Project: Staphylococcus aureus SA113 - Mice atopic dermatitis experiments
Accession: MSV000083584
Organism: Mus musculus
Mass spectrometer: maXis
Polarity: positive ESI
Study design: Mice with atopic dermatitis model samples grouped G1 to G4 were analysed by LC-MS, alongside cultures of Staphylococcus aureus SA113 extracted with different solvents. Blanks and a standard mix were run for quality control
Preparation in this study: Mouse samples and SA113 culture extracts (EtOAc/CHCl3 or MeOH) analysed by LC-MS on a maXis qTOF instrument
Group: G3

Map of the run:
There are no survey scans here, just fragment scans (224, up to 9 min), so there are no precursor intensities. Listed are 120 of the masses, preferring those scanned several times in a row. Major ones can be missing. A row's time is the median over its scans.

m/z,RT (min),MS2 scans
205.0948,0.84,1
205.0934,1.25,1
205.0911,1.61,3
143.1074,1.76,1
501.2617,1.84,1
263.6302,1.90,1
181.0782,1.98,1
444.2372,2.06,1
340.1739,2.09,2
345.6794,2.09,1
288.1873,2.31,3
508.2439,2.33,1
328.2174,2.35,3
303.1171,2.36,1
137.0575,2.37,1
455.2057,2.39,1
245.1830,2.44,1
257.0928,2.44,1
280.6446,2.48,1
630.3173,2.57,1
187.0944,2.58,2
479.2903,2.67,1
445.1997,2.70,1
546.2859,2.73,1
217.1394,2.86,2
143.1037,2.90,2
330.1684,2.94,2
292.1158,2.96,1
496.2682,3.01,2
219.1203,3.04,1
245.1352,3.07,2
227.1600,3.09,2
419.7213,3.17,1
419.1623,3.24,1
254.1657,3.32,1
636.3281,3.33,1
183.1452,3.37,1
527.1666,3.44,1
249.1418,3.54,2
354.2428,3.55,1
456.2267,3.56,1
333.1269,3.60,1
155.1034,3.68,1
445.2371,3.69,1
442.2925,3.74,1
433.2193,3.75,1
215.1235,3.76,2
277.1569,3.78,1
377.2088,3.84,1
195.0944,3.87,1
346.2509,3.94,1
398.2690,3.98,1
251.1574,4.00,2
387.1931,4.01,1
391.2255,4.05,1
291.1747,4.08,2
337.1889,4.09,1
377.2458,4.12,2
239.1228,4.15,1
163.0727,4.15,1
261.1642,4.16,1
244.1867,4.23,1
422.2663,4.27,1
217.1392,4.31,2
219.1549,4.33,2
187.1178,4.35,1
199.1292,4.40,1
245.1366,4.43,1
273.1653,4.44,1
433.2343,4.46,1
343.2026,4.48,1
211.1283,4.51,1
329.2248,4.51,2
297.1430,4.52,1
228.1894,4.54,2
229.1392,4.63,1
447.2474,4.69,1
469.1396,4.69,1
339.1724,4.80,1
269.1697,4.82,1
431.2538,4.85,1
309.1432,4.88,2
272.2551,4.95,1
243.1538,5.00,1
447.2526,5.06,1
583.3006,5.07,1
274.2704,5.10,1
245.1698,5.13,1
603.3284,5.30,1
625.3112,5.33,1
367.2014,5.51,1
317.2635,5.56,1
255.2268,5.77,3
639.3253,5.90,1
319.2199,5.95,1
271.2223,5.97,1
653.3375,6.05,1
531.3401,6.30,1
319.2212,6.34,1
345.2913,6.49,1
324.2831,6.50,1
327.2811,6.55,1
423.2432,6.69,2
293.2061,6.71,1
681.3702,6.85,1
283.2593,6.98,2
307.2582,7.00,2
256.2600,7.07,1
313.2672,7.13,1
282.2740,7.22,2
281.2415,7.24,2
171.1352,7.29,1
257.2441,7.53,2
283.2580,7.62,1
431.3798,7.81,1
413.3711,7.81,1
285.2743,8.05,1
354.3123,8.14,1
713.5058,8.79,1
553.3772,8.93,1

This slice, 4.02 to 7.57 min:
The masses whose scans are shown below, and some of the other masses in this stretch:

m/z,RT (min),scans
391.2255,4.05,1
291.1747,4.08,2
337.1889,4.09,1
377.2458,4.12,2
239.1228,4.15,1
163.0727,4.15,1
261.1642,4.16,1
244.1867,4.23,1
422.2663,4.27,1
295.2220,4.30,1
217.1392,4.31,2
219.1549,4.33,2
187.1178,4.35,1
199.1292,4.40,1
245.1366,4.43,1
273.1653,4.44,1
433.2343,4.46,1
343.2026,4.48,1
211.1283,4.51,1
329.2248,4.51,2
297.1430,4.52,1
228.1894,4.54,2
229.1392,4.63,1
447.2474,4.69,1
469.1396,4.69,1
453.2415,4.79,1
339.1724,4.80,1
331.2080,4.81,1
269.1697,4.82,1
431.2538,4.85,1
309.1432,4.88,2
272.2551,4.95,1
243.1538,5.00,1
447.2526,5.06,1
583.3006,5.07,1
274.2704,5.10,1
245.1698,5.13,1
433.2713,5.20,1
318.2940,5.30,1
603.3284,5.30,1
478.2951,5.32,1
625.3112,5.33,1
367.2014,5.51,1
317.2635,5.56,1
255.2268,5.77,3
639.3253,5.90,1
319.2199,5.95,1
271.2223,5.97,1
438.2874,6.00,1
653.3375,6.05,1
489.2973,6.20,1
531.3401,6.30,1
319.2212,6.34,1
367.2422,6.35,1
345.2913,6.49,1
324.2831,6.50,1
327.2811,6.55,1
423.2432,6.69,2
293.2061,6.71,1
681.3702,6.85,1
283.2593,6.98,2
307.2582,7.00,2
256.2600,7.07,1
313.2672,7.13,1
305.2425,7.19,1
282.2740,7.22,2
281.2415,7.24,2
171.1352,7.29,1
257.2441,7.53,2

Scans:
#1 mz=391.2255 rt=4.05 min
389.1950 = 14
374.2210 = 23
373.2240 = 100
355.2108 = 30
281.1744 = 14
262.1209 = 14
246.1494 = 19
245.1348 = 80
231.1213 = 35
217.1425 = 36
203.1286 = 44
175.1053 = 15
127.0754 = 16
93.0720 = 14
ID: Ion formula probably C20H33F2O5+. Estimated probability 0.56. Class: Fatty Acyls.
Fragment ions: 93.0720 C4H10FO+ | 127.0754 C7H11O2+ | 203.1286 C10H19O4+ | 245.1348 C13H19F2O2+ | 355.2108 C20H29F2O3+ (loss of 2 H2O)

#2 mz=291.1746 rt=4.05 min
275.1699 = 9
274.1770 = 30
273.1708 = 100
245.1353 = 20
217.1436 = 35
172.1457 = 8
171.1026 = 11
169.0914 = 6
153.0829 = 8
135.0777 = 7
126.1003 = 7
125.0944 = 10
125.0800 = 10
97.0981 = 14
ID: Neutral losses: C2H6O to 245.1353.

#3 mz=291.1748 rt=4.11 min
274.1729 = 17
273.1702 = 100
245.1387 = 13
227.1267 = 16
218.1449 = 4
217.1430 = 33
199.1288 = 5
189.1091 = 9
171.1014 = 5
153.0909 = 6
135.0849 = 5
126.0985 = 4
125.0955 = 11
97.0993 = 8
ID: Ion C14H27O6+, likely [M+H]+ of C14H26O6; structure open. A better scan would help confirm this. Estimated probability 0.80.
Fragment ions: 125.0955 C8H13O+ | 153.0909 C9H13O2+ | 171.1014 C9H15O3+ | 217.1430 C11H21O4+ (loss of C3H6O2) | 227.1267 C12H19O4+ | 245.1387 C12H21O5+ (loss of C2H6O) | 273.1702 C14H25O5+ (loss of H2O)
Structure candidates for C14H26O6 [M+H]+, most likely first: 10% 9-O-(2,3-dihydroxypropyl) 1-O-ethyl nonanedioate, CCOC(=O)CCCCCCCC(=O)OCC(O)CO (in silico) | 90% none of these

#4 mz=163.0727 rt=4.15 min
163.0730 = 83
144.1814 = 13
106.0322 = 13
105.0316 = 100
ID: Ion formula probably C8H12NaO2+. Estimated probability 0.81.
Fragment ions: 105.0316 C5H6NaO+ (loss of C3H6O) | 163.0730 precursor

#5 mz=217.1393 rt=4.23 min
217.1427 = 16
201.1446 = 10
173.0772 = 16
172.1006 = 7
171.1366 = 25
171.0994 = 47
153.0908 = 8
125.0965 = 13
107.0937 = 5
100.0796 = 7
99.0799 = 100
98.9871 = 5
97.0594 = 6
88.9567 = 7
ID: Neutral losses: CH2O2 to 171.1366, C2H6O to 171.0994.

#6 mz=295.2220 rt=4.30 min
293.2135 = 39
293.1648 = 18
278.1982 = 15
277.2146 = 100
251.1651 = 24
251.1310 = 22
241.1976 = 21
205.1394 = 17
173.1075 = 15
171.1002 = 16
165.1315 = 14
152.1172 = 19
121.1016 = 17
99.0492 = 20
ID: Neutral losses: NH3 to 278.1982, H2O to 277.2146. By mass alone: 121.1016 C9H13+.

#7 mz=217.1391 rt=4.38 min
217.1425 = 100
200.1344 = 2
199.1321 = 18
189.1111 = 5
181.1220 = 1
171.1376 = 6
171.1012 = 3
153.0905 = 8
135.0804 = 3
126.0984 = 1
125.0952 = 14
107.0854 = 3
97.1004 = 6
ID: Ion C11H21O4+, likely [M+H]+ of C11H20O4; structure open. Estimated probability 0.92.
Fragment ions: 97.1004 C7H13+ | 107.0854 C8H11+ | 125.0952 C8H13O+ (loss of C3H8O3) | 135.0804 C9H11O+ | 153.0905 C9H13O2+ | 171.1012 C9H15O3+ (loss of C2H6O) | 171.1376 C10H19O2+ (loss of CH2O2) | 181.1220 C11H17O2+ (loss of 2 H2O) | 189.1111 C9H17O4+ (loss of C2H4) | 199.1321 C11H19O3+ (loss of H2O) | 217.1425 precursor
Structure candidates for C11H20O4 [M+H]+, most likely first: 54% azelaic acid monoethyl ester, CCOC(=O)CCCCCCCC(=O)O | 3% Undecanedioic acid, O=C(O)CCCCCCCCCC(=O)O | 43% none of these

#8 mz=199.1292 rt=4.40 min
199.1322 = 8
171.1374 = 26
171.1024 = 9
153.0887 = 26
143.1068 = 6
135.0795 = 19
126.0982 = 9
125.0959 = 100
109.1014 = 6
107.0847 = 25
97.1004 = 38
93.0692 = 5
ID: The ion is C11H19O3+. Estimated probability 1.00.
Fragment ions: 93.0692 C7H9+ | 97.1004 C7H13+ | 107.0847 C8H11+ (loss of C3H8O3) | 109.1014 C8H13+ (loss of C3H6O3) | 125.0959 C8H13O+ (loss of C3H6O2) | 135.0795 C9H11O+ | 143.1068 C8H15O2+ (loss of C3H4O) | 171.1024 C9H15O3+ (loss of C2H4) | 171.1374 C10H19O2+ (loss of CO) | 199.1322 precursor

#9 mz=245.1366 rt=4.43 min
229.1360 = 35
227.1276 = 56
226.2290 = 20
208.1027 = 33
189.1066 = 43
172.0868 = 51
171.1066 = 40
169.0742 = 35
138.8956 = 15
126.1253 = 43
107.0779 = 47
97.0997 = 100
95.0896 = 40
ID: The ion is C12H21O5+. Possibly formed in the source.

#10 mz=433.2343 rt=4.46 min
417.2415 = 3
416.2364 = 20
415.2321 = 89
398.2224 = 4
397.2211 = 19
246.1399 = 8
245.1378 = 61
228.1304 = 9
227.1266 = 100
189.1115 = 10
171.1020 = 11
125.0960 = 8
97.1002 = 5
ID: Ion formula probably C21H37O9+.
Fragment ions: 97.1002 C7H13+ | 125.0960 C8H13O+ | 171.1020 C9H15O3+ | 189.1115 C9H17O4+ | 227.1266 C12H19O4+ | 245.1378 C12H21O5+ | 397.2211 C21H33O7+ (loss of 2 H2O) | 415.2321 C21H35O8+ (loss of H2O)

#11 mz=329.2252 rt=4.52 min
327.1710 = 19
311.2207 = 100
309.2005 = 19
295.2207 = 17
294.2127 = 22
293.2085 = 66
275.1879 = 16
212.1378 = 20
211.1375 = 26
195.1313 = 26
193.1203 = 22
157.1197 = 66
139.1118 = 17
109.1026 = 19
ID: Neutral losses: 2 H2O to 293.2085. By mass alone: 109.1026 C8H13+.

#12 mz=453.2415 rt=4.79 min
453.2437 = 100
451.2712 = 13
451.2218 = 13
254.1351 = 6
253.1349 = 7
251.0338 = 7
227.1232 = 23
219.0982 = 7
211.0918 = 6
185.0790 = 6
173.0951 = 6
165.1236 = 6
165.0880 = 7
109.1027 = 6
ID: The ion at 227.1232 would be the monomer if this is a proton-bound dimer. By mass alone: 109.1027 C8H13+.

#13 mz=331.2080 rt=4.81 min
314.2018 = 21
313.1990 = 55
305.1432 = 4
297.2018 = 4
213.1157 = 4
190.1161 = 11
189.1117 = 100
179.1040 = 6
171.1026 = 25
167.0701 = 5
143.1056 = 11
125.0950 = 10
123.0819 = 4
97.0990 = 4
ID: Neutral losses: H2O to 313.1990. Candidate ion formulas, none certain: C17H31O6+, score 0.91. If right, neutral C17H30O6, [M+H]+. If C17H31O6+: fragment formulas: 313.1990 C17H29O5+, 189.1117 C9H17O4+, 171.1026 C9H15O3+, 167.0701 C9H11O3+, 143.1056 C8H15O2+, 125.0950 C8H13O+, 123.0819 C8H11O+.

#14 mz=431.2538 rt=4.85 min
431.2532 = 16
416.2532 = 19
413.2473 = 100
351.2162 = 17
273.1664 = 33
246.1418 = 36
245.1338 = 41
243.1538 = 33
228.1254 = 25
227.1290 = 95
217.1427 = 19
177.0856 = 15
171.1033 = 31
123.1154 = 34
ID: Neutral losses: H2O to 413.2473.

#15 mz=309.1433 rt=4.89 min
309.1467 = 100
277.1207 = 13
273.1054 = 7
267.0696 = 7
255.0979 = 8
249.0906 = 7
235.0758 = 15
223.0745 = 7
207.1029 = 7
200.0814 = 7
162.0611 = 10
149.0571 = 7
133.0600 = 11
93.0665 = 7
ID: Neutral losses: CH4O to 277.1207.

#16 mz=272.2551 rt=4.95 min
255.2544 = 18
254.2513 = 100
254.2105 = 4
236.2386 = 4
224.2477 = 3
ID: Ion formula probably C16H34NO2+. A better scan would help confirm this. Much of the strong signal is not assigned to this ion.

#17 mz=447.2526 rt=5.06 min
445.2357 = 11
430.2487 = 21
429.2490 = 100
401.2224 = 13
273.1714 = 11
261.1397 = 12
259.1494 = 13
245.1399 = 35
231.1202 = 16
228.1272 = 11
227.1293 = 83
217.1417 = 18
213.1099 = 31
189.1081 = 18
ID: Neutral losses: H2O to 429.2490.

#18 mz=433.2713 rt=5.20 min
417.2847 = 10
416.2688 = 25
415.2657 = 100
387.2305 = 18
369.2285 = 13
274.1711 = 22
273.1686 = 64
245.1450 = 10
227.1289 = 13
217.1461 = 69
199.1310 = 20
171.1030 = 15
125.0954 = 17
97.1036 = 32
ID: Neutral losses: H2O to 415.2657, C2H6O to 387.2305.

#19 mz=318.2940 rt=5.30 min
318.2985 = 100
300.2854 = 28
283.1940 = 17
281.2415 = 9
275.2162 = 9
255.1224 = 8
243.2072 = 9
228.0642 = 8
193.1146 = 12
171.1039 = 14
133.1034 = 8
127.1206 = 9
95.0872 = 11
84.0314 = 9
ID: Neutral losses: H2O to 300.2854. By mass alone: 95.0872 C7H11+.

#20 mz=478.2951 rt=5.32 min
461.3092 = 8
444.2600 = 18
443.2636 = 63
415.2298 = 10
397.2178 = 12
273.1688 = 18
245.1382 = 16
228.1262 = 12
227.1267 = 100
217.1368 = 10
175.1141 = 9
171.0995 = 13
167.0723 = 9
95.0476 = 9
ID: Neutral losses: H2O + NH3 to 443.2636.

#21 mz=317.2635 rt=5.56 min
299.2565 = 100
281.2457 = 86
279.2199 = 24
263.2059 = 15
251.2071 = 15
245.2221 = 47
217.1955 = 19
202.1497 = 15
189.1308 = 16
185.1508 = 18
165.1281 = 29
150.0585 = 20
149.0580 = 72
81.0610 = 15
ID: Neutral losses: H2O to 299.2565, 2 H2O to 281.2457.

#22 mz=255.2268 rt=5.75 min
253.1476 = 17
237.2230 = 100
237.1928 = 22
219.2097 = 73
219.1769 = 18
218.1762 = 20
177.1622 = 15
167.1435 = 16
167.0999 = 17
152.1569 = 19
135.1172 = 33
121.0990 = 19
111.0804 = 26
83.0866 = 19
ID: Neutral losses: 2 H2O to 219.2097.

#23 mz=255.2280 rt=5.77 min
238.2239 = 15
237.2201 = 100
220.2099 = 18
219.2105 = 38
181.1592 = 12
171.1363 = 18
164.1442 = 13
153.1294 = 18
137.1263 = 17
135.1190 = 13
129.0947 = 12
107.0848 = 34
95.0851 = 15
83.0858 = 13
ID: Ion formula probably C16H31O2+. Estimated probability 0.78.
Fragment ions: 83.0858 C6H11+ | 95.0851 C7H11+ | 107.0848 C8H11+ | 153.1294 C10H17O+ | 181.1592 C12H21O+ (loss of C4H10O) | 219.2105 C16H27+ (loss of 2 H2O) | 237.2201 C16H29O+ (loss of H2O)

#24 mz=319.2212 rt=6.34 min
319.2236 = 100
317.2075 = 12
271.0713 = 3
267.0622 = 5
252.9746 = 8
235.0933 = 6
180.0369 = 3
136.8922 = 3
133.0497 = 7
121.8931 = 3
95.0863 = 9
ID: Ion formula probably C18H32NaO3+. Another ion of the same compound would help confirm this.

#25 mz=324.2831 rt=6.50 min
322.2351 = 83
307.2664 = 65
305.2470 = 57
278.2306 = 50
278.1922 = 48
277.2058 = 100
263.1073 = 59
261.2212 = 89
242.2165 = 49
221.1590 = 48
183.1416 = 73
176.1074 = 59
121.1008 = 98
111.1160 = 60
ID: By mass alone: 111.1160 C8H15+.

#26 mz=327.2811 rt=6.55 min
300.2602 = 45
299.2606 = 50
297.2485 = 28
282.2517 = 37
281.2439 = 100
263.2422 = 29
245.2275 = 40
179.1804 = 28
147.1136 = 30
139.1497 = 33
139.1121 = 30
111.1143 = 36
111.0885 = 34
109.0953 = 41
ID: Neutral losses: C2H6O to 281.2439. By mass alone: 139.1497 C10H19+.

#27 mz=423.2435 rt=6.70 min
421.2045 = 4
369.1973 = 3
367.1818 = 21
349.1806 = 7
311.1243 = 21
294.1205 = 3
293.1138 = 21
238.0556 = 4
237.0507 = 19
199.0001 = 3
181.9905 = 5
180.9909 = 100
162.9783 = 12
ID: Likely dibutyl 2-dibutoxyphosphorylbutanedioate, CCCCOC(=O)CC(C(=O)OCCCC)P(=O)(OCCCC)OCCCC (C20H39O7P, [M+H]+). Estimated probability 0.72.
Fragment ions: 162.9783 C4H4O5P+ | 180.9909 C4H6O6P+ | 237.0507 C8H14O6P+ | 293.1138 C12H22O6P+ | 311.1243 C12H24O7P+ | 349.1806 C16H30O6P+ (loss of C4H10O)
Structure candidates for C20H39O7P [M+H]+, most likely first: 72% dibutyl 2-dibutoxyphosphorylbutanedioate, CCCCOC(=O)CC(C(=O)OCCCC)P(=O)(OCCCC)OCCCC | 28% none of these

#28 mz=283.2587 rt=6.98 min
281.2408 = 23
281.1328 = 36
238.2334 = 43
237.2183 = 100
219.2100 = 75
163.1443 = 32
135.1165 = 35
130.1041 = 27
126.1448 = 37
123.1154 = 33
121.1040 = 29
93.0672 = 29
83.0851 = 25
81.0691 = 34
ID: Ion formula probably C18H35O2+.

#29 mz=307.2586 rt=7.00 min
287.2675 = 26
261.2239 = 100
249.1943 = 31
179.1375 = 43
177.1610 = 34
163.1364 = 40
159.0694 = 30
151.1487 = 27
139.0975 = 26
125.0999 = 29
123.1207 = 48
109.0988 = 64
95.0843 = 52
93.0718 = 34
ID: The ion is C20H35O2+. A better scan would help confirm this.

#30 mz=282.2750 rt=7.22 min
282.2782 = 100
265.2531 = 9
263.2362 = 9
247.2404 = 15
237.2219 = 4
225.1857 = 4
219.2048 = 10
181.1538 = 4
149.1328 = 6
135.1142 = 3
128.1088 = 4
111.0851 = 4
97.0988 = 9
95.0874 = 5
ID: Ion formula probably C18H36NO+. A better scan would help confirm this.

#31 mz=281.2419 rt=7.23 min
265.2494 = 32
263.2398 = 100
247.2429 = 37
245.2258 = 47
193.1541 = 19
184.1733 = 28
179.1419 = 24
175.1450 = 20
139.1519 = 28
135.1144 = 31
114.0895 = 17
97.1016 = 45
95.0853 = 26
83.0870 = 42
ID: Unknown.

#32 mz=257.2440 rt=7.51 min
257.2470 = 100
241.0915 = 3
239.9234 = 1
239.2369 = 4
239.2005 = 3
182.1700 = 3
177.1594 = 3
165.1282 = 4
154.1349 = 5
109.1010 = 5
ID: Ion formula probably C16H33O2+. A better scan would help confirm this.

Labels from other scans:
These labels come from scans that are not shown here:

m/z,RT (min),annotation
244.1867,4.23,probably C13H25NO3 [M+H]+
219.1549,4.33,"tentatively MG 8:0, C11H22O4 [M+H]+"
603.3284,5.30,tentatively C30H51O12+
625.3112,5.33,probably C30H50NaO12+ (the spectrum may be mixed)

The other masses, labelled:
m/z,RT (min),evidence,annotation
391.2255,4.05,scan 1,tentatively C20H33F2O5+
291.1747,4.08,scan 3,probably C14H26O6 [M+H]+
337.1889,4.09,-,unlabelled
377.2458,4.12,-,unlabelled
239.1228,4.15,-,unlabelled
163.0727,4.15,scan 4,tentatively C8H12NaO2+
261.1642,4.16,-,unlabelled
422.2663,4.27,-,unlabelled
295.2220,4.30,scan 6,unlabelled
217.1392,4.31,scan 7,probably C11H20O4 [M+H]+
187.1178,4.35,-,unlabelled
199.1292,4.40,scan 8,C11H19O3+
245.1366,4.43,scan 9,probably C12H21O5+
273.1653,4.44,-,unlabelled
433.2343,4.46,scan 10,tentatively C21H37O9+
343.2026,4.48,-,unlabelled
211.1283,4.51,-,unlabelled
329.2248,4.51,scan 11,unlabelled
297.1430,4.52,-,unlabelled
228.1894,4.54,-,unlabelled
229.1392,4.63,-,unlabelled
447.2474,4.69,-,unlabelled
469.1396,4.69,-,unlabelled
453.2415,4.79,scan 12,unlabelled
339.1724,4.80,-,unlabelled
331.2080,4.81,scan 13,unlabelled
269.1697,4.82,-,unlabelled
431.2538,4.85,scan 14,unlabelled
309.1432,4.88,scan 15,unlabelled
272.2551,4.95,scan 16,tentatively C16H34NO2+ (the spectrum may be mixed)
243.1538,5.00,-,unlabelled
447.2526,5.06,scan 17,unlabelled
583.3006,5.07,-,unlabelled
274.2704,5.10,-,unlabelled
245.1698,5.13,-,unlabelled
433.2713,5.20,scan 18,unlabelled
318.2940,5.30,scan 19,unlabelled
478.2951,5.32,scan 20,unlabelled
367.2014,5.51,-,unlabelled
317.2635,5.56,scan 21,unlabelled
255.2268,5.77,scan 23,tentatively C16H31O2+
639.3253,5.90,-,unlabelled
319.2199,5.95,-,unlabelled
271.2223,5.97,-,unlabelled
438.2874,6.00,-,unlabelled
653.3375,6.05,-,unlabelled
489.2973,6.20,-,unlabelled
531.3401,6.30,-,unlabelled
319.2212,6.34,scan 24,tentatively C18H32NaO3+
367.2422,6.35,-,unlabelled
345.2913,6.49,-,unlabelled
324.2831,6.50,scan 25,unlabelled
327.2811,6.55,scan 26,unlabelled
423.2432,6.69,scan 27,"likely dibutyl 2-dibutoxyphosphorylbutanedioate, C20H39O7P [M+H]+, usually a lab contaminant"
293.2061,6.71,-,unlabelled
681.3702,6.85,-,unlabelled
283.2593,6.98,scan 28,tentatively C18H35O2+
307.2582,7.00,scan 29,probably C20H35O2+
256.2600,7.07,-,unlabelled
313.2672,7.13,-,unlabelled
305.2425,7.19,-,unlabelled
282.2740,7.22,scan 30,tentatively C18H36NO+
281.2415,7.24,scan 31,unlabelled
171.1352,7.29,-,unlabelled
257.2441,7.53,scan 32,tentatively C16H33O2+